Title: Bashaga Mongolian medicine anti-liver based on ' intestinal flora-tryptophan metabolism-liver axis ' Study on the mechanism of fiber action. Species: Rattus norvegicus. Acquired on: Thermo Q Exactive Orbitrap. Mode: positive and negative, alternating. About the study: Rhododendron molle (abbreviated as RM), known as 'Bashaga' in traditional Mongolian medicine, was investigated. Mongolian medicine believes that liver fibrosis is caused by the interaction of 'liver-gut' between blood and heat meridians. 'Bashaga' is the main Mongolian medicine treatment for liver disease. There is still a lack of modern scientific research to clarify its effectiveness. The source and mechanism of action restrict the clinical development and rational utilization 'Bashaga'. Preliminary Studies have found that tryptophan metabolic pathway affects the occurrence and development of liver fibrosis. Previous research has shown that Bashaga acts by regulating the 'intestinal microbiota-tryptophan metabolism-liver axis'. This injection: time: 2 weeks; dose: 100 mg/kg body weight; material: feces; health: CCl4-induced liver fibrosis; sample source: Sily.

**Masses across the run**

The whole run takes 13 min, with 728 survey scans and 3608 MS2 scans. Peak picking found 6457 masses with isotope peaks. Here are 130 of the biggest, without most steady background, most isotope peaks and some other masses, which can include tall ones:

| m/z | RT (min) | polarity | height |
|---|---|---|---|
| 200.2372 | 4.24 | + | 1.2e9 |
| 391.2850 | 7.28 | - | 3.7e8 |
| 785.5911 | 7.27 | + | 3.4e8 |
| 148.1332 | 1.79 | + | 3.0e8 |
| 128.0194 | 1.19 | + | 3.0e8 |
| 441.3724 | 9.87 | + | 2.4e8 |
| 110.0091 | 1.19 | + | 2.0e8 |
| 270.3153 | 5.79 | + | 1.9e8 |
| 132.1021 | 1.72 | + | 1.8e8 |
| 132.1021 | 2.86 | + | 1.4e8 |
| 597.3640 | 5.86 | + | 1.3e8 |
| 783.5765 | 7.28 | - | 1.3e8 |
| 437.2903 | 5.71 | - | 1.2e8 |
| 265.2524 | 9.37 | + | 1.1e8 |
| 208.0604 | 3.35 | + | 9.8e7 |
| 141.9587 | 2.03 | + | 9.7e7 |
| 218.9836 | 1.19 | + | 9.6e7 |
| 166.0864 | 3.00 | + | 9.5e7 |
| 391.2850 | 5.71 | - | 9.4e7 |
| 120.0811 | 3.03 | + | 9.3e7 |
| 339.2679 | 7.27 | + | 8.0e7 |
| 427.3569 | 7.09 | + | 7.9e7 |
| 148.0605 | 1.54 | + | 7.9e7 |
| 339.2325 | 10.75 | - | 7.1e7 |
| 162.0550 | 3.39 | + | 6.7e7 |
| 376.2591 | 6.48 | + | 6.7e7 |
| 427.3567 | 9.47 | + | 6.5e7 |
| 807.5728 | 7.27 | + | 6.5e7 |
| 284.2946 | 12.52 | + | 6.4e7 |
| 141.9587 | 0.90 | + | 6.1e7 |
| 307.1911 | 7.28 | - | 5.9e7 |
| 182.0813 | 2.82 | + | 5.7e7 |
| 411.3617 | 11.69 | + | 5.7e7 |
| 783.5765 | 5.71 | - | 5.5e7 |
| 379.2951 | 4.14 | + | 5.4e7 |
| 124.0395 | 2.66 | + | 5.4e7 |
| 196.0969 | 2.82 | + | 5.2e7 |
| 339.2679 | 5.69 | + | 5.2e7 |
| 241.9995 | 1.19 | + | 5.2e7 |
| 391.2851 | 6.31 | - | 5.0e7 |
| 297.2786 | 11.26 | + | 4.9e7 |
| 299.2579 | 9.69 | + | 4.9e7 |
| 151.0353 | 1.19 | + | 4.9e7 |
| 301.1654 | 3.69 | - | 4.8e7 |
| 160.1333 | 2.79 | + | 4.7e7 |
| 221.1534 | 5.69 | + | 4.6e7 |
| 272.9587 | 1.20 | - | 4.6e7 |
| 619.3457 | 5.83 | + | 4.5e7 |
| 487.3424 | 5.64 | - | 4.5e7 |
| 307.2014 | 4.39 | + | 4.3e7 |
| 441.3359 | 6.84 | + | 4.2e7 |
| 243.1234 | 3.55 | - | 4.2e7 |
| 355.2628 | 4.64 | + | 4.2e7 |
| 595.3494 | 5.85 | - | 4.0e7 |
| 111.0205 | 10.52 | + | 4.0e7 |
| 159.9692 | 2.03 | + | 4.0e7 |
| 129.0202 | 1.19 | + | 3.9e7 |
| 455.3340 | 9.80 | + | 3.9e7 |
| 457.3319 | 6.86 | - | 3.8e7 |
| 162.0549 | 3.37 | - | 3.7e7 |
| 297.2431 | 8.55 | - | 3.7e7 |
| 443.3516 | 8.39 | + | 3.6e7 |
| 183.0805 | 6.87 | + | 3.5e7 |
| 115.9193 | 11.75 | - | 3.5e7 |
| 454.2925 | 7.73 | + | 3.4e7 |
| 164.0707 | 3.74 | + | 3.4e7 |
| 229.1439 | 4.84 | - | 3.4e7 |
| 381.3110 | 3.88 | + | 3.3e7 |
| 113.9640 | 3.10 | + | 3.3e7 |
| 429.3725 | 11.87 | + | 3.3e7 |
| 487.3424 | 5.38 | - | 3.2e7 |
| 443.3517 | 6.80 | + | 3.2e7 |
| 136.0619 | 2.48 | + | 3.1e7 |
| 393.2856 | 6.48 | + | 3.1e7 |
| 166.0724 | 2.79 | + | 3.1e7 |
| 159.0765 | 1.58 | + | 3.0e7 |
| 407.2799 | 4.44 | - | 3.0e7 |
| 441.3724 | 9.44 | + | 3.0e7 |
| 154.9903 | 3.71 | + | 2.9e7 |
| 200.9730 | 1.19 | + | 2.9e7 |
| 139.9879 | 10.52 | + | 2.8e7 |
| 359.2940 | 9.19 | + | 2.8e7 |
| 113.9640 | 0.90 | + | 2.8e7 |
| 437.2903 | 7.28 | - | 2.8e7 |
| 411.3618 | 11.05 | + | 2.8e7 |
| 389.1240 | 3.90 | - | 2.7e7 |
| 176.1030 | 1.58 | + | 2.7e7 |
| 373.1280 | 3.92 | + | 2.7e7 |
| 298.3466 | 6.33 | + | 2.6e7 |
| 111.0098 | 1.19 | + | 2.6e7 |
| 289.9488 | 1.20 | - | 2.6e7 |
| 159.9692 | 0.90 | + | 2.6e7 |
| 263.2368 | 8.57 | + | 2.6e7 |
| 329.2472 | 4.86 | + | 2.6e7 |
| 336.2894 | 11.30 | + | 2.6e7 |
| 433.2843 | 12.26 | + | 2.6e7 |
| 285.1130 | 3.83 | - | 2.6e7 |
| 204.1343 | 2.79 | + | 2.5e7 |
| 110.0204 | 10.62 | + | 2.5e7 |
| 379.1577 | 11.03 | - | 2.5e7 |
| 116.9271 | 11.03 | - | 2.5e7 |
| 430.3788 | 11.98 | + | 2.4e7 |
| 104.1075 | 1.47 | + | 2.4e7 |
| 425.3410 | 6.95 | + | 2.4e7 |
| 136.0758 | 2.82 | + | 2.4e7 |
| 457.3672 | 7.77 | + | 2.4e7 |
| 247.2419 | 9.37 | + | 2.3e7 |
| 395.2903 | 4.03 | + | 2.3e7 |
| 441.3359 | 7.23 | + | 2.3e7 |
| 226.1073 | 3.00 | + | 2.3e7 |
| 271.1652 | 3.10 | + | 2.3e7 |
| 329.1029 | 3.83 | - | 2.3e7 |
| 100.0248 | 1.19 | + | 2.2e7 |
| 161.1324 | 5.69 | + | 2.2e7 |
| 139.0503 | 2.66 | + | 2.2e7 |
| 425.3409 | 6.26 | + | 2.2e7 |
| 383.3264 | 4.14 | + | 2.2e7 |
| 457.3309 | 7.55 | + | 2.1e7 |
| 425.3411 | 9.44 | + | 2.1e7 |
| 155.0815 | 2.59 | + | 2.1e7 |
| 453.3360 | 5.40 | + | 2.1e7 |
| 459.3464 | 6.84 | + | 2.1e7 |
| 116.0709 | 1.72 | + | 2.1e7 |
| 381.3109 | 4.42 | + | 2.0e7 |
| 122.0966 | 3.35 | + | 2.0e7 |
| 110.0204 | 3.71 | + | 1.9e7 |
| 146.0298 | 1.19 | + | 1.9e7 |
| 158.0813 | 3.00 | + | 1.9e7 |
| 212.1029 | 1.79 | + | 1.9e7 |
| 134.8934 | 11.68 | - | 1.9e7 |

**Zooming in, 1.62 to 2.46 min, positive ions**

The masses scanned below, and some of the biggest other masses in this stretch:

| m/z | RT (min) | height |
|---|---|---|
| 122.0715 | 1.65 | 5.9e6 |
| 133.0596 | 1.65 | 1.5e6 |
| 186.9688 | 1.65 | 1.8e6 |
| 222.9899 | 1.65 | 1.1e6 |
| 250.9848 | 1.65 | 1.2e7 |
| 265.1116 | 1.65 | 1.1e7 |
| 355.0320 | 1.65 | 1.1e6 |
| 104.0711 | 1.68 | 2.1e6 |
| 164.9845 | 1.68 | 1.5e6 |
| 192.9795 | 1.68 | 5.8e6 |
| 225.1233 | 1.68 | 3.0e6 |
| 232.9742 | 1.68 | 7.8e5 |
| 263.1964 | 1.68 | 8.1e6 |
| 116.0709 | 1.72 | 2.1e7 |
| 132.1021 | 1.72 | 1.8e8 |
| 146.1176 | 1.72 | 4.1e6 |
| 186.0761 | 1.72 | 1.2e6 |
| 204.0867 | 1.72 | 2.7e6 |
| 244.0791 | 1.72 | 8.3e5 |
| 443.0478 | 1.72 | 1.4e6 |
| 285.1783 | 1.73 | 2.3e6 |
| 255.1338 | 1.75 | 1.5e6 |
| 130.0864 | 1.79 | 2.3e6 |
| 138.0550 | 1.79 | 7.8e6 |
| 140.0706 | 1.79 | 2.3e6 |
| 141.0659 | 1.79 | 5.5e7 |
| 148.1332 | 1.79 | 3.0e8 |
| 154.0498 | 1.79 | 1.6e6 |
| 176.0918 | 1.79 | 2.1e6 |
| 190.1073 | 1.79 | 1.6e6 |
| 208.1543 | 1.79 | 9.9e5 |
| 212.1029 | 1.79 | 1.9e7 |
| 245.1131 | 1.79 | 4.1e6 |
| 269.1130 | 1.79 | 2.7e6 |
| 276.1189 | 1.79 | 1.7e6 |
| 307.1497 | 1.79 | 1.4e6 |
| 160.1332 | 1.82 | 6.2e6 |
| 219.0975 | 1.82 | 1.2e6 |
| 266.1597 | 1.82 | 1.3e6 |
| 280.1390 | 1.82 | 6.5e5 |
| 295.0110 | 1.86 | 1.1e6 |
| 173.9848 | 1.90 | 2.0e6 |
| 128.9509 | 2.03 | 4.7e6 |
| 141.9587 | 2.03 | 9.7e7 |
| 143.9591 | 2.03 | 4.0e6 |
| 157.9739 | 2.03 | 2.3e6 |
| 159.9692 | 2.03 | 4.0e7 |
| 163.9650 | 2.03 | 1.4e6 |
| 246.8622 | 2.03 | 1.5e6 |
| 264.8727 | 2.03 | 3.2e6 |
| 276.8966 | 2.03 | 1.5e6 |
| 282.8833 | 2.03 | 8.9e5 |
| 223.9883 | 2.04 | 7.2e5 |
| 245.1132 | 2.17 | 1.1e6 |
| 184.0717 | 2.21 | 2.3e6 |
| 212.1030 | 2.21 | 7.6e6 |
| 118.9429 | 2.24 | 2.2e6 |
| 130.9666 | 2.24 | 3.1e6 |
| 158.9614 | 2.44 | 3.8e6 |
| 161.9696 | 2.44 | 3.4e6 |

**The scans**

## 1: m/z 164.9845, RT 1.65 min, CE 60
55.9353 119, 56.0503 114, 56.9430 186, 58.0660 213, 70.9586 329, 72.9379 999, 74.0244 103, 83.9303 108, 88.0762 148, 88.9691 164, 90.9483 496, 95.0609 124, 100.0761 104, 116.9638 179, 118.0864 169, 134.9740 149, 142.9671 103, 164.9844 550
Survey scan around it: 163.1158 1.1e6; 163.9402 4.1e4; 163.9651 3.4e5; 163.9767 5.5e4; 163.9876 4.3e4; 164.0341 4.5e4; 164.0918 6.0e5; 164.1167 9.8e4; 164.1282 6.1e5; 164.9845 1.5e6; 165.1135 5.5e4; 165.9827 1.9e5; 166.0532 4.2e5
Likely inorganic or metal-containing ion.

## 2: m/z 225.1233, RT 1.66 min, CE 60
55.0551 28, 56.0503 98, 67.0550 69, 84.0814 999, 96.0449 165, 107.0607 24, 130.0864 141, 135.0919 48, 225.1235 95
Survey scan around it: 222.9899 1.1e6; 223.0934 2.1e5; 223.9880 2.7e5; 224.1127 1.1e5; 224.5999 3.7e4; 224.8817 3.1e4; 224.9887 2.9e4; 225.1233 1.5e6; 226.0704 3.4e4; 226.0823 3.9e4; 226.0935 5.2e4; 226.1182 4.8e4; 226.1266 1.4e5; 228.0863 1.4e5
Fragment formulas: 135.0919 C8H11N2+, 130.0864 C6H12NO2+, 96.0449 C5H6NO+, 84.0814 C5H10N+, 67.0550 C5H7+, 56.0503 C3H6N+. The ion is C11H17N2O3+. Likely class: Carboxylic acids and derivatives.
Candidates, with the chance of each:
22% 2-amino-6-(3-hydroxypyridin-1-ium-1-yl)hexanoic acid, NC(CCCC[n+]1cccc(O)c1)C(=O)O as [M]+
6% NC(CCCCn1ccc(=O)cc1)C(=O)O as [M+H]+ (in silico)
72% something else

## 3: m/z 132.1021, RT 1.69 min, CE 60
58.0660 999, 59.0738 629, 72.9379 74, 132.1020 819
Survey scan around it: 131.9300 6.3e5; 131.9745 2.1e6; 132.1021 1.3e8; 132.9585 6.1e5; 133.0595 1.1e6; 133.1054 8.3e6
Likely formula C6H13NO2 ([M+H]+, ion C6H14NO2+).
Candidates for C6H13NO2 [M+H]+, with the chance of each:
12% Alanine betaine, CC(C(=O)[O-])[N+](C)(C)C
88% something else

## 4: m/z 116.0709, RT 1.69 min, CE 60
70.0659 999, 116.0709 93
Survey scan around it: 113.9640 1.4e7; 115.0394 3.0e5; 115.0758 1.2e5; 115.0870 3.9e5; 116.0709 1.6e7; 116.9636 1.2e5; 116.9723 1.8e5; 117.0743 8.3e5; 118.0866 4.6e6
The ion is C5H10NO2+. Likely class: Carboxylic acids and derivatives.
Candidates for C5H9NO2 [M+H]+, with the chance of each:
32% Proline, O=C(O)C1CCCN1
68% something else

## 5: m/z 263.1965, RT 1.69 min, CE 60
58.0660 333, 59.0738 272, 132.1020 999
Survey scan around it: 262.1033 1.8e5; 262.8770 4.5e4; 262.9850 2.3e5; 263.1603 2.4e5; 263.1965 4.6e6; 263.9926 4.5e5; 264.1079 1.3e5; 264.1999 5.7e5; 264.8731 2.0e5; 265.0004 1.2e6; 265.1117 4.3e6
Appears at about the same time as scan 3, and together they fit one molecule, C6H13NO2, as [M+H]+ there and [2M+H]+ here. That would make the ion C12H27N2O4+.

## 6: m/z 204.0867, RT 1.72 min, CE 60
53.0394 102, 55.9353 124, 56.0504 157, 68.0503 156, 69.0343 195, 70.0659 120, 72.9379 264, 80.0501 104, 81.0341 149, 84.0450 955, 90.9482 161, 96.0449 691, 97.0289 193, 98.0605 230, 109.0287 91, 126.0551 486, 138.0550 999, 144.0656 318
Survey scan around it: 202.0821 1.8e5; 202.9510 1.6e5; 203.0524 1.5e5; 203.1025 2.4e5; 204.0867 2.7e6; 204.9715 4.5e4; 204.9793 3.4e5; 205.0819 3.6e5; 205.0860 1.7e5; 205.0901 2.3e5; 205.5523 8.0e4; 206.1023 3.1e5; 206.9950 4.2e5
Fragment formulas: 138.0550 C7H8NO2+, 84.0450 C4H6NO+. The ion is C8H14NO5+.

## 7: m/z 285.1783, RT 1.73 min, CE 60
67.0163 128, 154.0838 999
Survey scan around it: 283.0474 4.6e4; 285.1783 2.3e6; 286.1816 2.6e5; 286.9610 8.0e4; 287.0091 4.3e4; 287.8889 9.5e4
The ion is C12H26N2NaO4+.

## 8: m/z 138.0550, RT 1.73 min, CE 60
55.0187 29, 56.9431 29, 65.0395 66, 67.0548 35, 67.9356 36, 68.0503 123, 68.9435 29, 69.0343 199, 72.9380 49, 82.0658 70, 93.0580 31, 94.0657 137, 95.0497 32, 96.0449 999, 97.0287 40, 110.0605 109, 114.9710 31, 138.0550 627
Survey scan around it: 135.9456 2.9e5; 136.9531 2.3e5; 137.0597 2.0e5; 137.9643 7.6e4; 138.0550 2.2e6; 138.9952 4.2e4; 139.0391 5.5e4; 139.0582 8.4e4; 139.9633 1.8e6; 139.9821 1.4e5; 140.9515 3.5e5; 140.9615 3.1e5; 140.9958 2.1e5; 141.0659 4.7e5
Assigned ions: 96.0449 C5H6NO+, 94.0657 C6H8N+, 69.0343 C4H5O+. The ion is C7H8NO2+. Likely class: Pyridines and derivatives.

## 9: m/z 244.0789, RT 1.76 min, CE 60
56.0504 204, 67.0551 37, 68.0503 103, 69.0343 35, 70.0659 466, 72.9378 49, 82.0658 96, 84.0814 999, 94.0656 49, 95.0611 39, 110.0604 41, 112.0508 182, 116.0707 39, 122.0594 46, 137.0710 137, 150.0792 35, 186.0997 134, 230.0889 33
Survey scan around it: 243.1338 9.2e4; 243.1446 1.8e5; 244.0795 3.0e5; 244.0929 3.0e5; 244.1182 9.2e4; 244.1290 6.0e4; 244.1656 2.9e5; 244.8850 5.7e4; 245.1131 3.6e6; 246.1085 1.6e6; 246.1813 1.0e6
Fragment formulas: 84.0814 C5H10N+, 70.0659 C4H8N+, 68.0503 C4H6N+, 56.0504 C3H6N+. Tentative composition C8H15NNaO6+. The spectrum may be mixed.

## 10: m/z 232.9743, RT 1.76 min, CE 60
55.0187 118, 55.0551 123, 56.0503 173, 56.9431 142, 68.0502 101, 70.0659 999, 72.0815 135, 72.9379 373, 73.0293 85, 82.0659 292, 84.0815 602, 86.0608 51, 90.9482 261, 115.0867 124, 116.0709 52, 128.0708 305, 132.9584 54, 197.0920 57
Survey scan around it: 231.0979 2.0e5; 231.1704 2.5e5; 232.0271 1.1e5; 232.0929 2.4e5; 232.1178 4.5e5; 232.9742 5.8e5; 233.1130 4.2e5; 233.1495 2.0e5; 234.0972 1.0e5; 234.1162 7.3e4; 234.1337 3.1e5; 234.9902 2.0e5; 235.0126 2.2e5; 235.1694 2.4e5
Probably not a sample metabolite as such: iron adduct ion, FeC6H9O6+. A better scan would help confirm this. The spectrum may be mixed.

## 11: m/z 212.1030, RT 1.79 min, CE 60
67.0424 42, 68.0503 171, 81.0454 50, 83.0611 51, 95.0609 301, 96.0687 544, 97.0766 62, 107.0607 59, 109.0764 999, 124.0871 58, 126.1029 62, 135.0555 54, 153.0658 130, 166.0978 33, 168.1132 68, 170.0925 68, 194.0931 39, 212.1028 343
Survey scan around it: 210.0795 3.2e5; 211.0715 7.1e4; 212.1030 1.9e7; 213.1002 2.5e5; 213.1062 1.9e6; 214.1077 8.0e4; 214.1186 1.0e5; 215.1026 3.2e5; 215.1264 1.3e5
Assigned ions: 170.0925 C7H12N3O2+, 168.1132 C8H14N3O+, 153.0658 C7H9N2O2+, 109.0764 C6H9N2+, 95.0609 C5H7N2+, 68.0503 C4H6N+. Likely N-Acetyl-3-methylhistidine, CC(=O)NC(Cc1cncn1C)C(=O)O (C9H13N3O3, [M+H]+).
Candidates for C9H13N3O3 [M+H]+, with the chance of each:
78% N-Acetyl-3-methylhistidine, CC(=O)NC(Cc1cncn1C)C(=O)O
3% N-Acetyl-1-methyl-histidine, CC(=O)NC(Cc1cn(C)cn1)C(=O)O
19% something else

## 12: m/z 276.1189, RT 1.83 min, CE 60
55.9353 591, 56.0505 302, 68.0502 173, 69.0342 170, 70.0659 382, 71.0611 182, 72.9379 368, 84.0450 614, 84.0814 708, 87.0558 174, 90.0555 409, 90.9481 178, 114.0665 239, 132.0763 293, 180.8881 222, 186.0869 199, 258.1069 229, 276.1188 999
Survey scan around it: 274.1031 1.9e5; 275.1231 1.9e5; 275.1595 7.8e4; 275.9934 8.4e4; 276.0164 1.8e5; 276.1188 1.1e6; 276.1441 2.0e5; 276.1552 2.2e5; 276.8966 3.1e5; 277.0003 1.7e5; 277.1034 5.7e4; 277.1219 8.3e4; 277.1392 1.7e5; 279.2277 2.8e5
Losses from the precursor: C6H10O5 to 114.0665. Tentative composition C10H18N3O6+. This spectrum alone may not be enough to confirm it.

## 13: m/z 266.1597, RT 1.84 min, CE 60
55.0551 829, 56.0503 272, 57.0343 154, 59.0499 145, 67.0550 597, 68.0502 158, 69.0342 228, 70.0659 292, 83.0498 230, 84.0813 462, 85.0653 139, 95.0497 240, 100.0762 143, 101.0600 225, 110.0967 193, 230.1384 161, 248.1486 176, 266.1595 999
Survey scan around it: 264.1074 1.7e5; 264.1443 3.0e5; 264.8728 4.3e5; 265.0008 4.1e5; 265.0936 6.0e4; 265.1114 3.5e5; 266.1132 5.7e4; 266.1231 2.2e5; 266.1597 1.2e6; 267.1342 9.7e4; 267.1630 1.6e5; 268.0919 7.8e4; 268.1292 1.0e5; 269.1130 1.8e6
Assigned ions: 67.0550 C5H7+, 55.0551 C4H7+. Likely formula C11H23NO6 ([M+H]+, ion C11H24NO6+).

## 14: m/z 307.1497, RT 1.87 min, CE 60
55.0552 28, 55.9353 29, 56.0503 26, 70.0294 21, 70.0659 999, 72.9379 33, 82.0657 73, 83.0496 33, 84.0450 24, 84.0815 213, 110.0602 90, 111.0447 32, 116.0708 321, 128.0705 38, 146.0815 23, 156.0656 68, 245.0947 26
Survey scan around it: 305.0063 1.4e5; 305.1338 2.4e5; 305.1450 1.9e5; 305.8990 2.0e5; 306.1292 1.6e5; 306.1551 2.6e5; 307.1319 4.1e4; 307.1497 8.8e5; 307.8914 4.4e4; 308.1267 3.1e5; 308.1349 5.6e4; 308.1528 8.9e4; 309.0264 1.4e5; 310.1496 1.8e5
Peaks explained: 156.0656 C7H10NO3+, 116.0708 C5H10NO2+, 110.0602 C6H8NO+, 84.0815 C5H10N+, 82.0657 C5H8N+, 70.0659 C4H8N+. Likely formula C12H22N2O7 ([M+H]+, ion C12H23N2O7+). Likely class: Carboxylic acids and derivatives.

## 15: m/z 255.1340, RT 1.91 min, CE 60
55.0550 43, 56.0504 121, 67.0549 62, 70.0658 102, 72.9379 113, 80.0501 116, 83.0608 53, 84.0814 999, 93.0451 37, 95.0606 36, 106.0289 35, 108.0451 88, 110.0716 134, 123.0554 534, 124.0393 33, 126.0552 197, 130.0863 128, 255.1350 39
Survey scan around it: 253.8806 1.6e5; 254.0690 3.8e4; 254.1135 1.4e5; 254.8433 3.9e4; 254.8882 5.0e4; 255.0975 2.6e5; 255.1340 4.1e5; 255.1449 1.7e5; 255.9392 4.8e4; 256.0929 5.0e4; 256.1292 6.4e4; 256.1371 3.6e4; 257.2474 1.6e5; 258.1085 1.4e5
Fragment formulas: 123.0554 C6H7N2O+, 84.0814 C5H10N+. Likely formula C12H19N2O4 ([M]+, ion C12H19N2O4+). The spectrum may be mixed.
Candidates, with the chance of each:
11% Pyridosine, Cc1cc(=O)c(O)cn1CCCCC(N)C(=O)O as [M+H]+
4% NC(CCCC[n+]1cc(O)cc(CO)c1)C(=O)O as [M]+
85% something else

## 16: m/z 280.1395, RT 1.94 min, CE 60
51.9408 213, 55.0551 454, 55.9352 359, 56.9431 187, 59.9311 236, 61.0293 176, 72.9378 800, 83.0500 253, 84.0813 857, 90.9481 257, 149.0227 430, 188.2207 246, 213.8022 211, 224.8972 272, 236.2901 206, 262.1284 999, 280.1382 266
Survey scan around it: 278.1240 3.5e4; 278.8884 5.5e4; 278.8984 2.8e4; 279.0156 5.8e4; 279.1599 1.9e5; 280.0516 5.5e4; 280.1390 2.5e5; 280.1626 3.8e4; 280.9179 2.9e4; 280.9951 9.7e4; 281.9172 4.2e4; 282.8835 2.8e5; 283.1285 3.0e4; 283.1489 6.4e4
The ion is C11H22NO7+. A better scan would help confirm this.

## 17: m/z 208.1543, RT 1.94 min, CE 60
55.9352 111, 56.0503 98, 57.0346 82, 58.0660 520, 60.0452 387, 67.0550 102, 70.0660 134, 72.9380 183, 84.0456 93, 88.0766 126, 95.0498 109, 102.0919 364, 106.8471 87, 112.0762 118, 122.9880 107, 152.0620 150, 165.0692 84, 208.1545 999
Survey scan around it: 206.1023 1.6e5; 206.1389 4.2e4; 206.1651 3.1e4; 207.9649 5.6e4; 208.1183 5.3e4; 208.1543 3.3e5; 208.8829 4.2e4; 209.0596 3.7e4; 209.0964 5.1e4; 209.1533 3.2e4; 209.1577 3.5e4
Tentative composition C9H22NO4+. A better scan would help confirm this.

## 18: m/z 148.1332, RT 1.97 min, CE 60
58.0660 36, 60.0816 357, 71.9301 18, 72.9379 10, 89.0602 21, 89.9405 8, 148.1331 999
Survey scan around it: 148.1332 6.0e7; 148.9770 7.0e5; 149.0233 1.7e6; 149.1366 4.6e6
Assigned product ions: 60.0816 C3H10N+, 58.0660 C3H8N+. The ion is C7H18NO2+. Likely class: Organonitrogen compounds.
Candidates for C7H18NO2 [M]+, with the chance of each:
14% 2-(2-hydroxyethoxy)ethyl-trimethylazanium, C[N+](C)(C)CCOCCO
8% CC(O)C(O)C[N+](C)(C)C (in silico)
5% 2,4-dihydroxybutyl(trimethyl)azanium, C[N+](C)(C)CC(O)CCO
73% something else

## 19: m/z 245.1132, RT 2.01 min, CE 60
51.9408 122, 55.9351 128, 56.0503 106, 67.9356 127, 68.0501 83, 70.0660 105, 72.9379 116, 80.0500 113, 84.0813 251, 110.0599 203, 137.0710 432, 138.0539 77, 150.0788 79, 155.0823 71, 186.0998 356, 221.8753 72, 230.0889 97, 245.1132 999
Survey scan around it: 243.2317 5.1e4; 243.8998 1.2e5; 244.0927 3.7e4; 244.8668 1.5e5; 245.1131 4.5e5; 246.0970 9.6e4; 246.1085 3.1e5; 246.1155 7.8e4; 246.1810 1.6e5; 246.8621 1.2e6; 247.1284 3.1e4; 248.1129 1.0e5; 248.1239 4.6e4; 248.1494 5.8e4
[M+H]+ of C10H16N2O5: palythine, COC1C(=N)CC(O)(CO)CC1=NCC(=O)O. Likely class: Carboxylic acids and derivatives.
Candidates for C10H16N2O5 [M+H]+, with the chance of each:
92% palythine, COC1C(=N)CC(O)(CO)CC1=NCC(=O)O
8% something else

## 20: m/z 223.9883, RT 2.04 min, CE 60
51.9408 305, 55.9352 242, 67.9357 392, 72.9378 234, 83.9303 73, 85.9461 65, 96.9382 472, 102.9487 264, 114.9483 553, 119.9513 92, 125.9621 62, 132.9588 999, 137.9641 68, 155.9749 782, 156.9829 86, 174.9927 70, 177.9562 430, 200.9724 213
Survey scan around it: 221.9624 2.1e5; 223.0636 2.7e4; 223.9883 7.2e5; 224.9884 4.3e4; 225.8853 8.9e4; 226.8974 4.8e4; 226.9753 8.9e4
Likely inorganic or metal-containing ion.

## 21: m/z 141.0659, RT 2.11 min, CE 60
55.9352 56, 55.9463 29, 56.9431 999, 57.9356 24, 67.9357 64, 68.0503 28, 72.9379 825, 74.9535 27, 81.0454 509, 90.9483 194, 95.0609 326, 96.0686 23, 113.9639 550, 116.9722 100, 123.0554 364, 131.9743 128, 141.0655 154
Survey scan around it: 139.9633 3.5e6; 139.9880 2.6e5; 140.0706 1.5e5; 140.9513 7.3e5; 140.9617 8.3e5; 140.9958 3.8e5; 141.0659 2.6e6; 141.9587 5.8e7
Losses from the precursor: H2O to 123.0554, CH2O2 to 95.0609, C2H4O2 to 81.0454. Assigned product ions: 123.0554 C6H7N2O+, 95.0609 C5H7N2+, 81.0454 C4H5N2+. Tentative composition C6H9N2O2+. Some main peaks are unassigned, so the spectrum may be mixed.

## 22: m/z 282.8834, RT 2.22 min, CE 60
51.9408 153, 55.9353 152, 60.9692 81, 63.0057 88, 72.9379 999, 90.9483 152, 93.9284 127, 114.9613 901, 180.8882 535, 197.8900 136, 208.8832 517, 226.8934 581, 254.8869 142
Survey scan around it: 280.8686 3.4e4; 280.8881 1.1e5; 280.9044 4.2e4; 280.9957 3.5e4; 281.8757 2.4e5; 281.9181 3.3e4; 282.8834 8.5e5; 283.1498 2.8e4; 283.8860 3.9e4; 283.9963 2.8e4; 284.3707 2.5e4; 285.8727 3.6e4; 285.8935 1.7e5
Likely inorganic or metal-containing ion.

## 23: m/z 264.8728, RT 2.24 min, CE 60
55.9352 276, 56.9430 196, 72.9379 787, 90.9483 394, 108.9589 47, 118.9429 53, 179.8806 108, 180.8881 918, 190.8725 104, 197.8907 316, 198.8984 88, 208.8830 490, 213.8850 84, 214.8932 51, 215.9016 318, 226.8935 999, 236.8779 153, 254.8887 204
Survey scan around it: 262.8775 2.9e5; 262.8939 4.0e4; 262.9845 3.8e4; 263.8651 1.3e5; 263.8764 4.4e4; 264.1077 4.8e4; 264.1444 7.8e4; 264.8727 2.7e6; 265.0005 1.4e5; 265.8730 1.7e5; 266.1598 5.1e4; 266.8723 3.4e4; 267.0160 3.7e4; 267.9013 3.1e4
Likely inorganic or metal-containing ion.

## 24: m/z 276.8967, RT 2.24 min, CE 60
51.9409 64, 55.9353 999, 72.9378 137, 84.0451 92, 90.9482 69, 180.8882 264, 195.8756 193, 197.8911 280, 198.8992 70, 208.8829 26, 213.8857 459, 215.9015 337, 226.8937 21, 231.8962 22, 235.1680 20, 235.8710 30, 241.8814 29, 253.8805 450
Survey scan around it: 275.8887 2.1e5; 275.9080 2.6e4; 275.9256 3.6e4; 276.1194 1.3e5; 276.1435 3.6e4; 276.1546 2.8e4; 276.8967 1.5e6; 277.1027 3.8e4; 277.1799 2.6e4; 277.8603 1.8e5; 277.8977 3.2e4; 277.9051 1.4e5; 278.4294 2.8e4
Likely inorganic or metal-containing ion.

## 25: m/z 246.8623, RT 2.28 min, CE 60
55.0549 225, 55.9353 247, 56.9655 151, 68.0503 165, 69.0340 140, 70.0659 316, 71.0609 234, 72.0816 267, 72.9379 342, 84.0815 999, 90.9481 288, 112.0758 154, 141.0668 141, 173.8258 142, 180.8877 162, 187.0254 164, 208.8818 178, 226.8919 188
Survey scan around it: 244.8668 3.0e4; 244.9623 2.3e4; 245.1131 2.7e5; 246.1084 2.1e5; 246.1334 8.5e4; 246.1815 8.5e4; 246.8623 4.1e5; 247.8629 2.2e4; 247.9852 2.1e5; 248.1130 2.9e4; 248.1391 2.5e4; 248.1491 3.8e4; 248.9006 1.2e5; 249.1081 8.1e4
Likely inorganic or metal-containing ion. A better scan would help confirm this.

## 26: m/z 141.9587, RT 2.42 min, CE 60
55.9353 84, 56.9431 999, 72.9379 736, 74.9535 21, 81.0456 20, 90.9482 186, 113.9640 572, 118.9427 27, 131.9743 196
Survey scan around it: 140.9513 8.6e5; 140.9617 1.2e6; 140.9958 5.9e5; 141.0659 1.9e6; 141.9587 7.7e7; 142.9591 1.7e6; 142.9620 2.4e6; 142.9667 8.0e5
Likely inorganic or metal-containing ion.

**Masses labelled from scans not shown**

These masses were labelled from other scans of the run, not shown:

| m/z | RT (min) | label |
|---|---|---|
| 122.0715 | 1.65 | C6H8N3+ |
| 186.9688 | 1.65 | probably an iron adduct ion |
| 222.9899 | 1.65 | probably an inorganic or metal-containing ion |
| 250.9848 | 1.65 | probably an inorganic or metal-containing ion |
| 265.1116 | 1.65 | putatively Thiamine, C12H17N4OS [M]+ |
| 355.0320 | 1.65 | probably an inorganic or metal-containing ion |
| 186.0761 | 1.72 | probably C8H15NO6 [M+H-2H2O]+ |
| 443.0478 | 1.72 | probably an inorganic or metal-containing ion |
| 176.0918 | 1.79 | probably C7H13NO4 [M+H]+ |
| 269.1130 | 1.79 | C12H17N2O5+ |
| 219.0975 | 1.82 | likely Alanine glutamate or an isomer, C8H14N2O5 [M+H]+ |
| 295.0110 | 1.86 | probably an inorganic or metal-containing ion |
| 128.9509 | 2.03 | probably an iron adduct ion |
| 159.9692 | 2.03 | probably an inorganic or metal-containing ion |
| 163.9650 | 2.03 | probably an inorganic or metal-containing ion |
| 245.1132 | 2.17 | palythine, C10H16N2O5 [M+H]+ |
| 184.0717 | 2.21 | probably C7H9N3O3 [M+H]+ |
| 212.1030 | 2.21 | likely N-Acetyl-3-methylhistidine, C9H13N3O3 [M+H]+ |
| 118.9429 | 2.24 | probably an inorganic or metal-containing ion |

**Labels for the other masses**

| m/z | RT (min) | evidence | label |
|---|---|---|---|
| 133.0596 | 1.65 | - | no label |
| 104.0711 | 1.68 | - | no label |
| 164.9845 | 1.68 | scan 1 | probably an inorganic or metal-containing ion |
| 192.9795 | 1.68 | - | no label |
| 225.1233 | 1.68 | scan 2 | C11H17N2O3+ |
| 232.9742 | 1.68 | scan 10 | probably an iron adduct ion |
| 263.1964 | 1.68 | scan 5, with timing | probably [2M+H]+ of the molecule that gives 132.1021 (C6H13NO2) |
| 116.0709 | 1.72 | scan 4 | C5H10NO2+ |
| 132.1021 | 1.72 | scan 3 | probably C6H13NO2 [M+H]+ |
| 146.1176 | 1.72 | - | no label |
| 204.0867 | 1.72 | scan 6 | C8H14NO5+ |
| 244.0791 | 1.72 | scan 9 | tentatively C8H15NNaO6+ (the spectrum may be mixed) |
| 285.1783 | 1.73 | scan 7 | C12H26N2NaO4+ |
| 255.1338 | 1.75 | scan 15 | probably C12H19N2O4 [M]+ (the spectrum may be mixed) |
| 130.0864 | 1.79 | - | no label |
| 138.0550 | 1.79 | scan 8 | C7H8NO2+ |
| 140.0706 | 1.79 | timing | probably [M+H-2H2O]+ of the molecule that gives 176.0918 (C7H13NO4) |
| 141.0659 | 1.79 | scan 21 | tentatively C6H9N2O2+ (the spectrum may be mixed) |
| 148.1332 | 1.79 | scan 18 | C7H18NO2+ |
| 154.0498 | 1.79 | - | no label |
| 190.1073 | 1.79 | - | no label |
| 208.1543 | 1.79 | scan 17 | tentatively C9H22NO4+ |
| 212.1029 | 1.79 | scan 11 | likely N-Acetyl-3-methylhistidine, C9H13N3O3 [M+H]+ |
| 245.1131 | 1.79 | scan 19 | palythine, C10H16N2O5 [M+H]+ |
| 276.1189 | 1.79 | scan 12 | tentatively C10H18N3O6+ |
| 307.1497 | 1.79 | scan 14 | probably C12H22N2O7 [M+H]+ |
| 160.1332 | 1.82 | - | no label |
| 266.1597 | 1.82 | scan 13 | probably C11H23NO6 [M+H]+ |
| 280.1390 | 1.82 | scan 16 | probably C11H22NO7+ |
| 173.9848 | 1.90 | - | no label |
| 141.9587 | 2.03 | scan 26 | probably an inorganic or metal-containing ion |
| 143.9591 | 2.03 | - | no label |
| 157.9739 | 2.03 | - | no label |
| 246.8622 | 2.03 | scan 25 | probably an inorganic or metal-containing ion |
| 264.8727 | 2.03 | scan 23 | probably an inorganic or metal-containing ion |
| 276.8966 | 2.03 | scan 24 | probably an inorganic or metal-containing ion |
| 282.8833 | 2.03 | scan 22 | probably an inorganic or metal-containing ion |
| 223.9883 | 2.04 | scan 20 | probably an inorganic or metal-containing ion |
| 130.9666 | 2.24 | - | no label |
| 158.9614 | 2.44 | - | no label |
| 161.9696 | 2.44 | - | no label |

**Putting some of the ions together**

- At 1.72 min, 2 masses probably come from one molecule, C6H13NO2: 132.1021 [M+H]+ and 263.1964 [2M+H]+.
- At 1.79 min, 2 masses probably come from one molecule, C7H13NO4: 176.0918 [M+H]+ and 140.0706 [M+H-2H2O]+.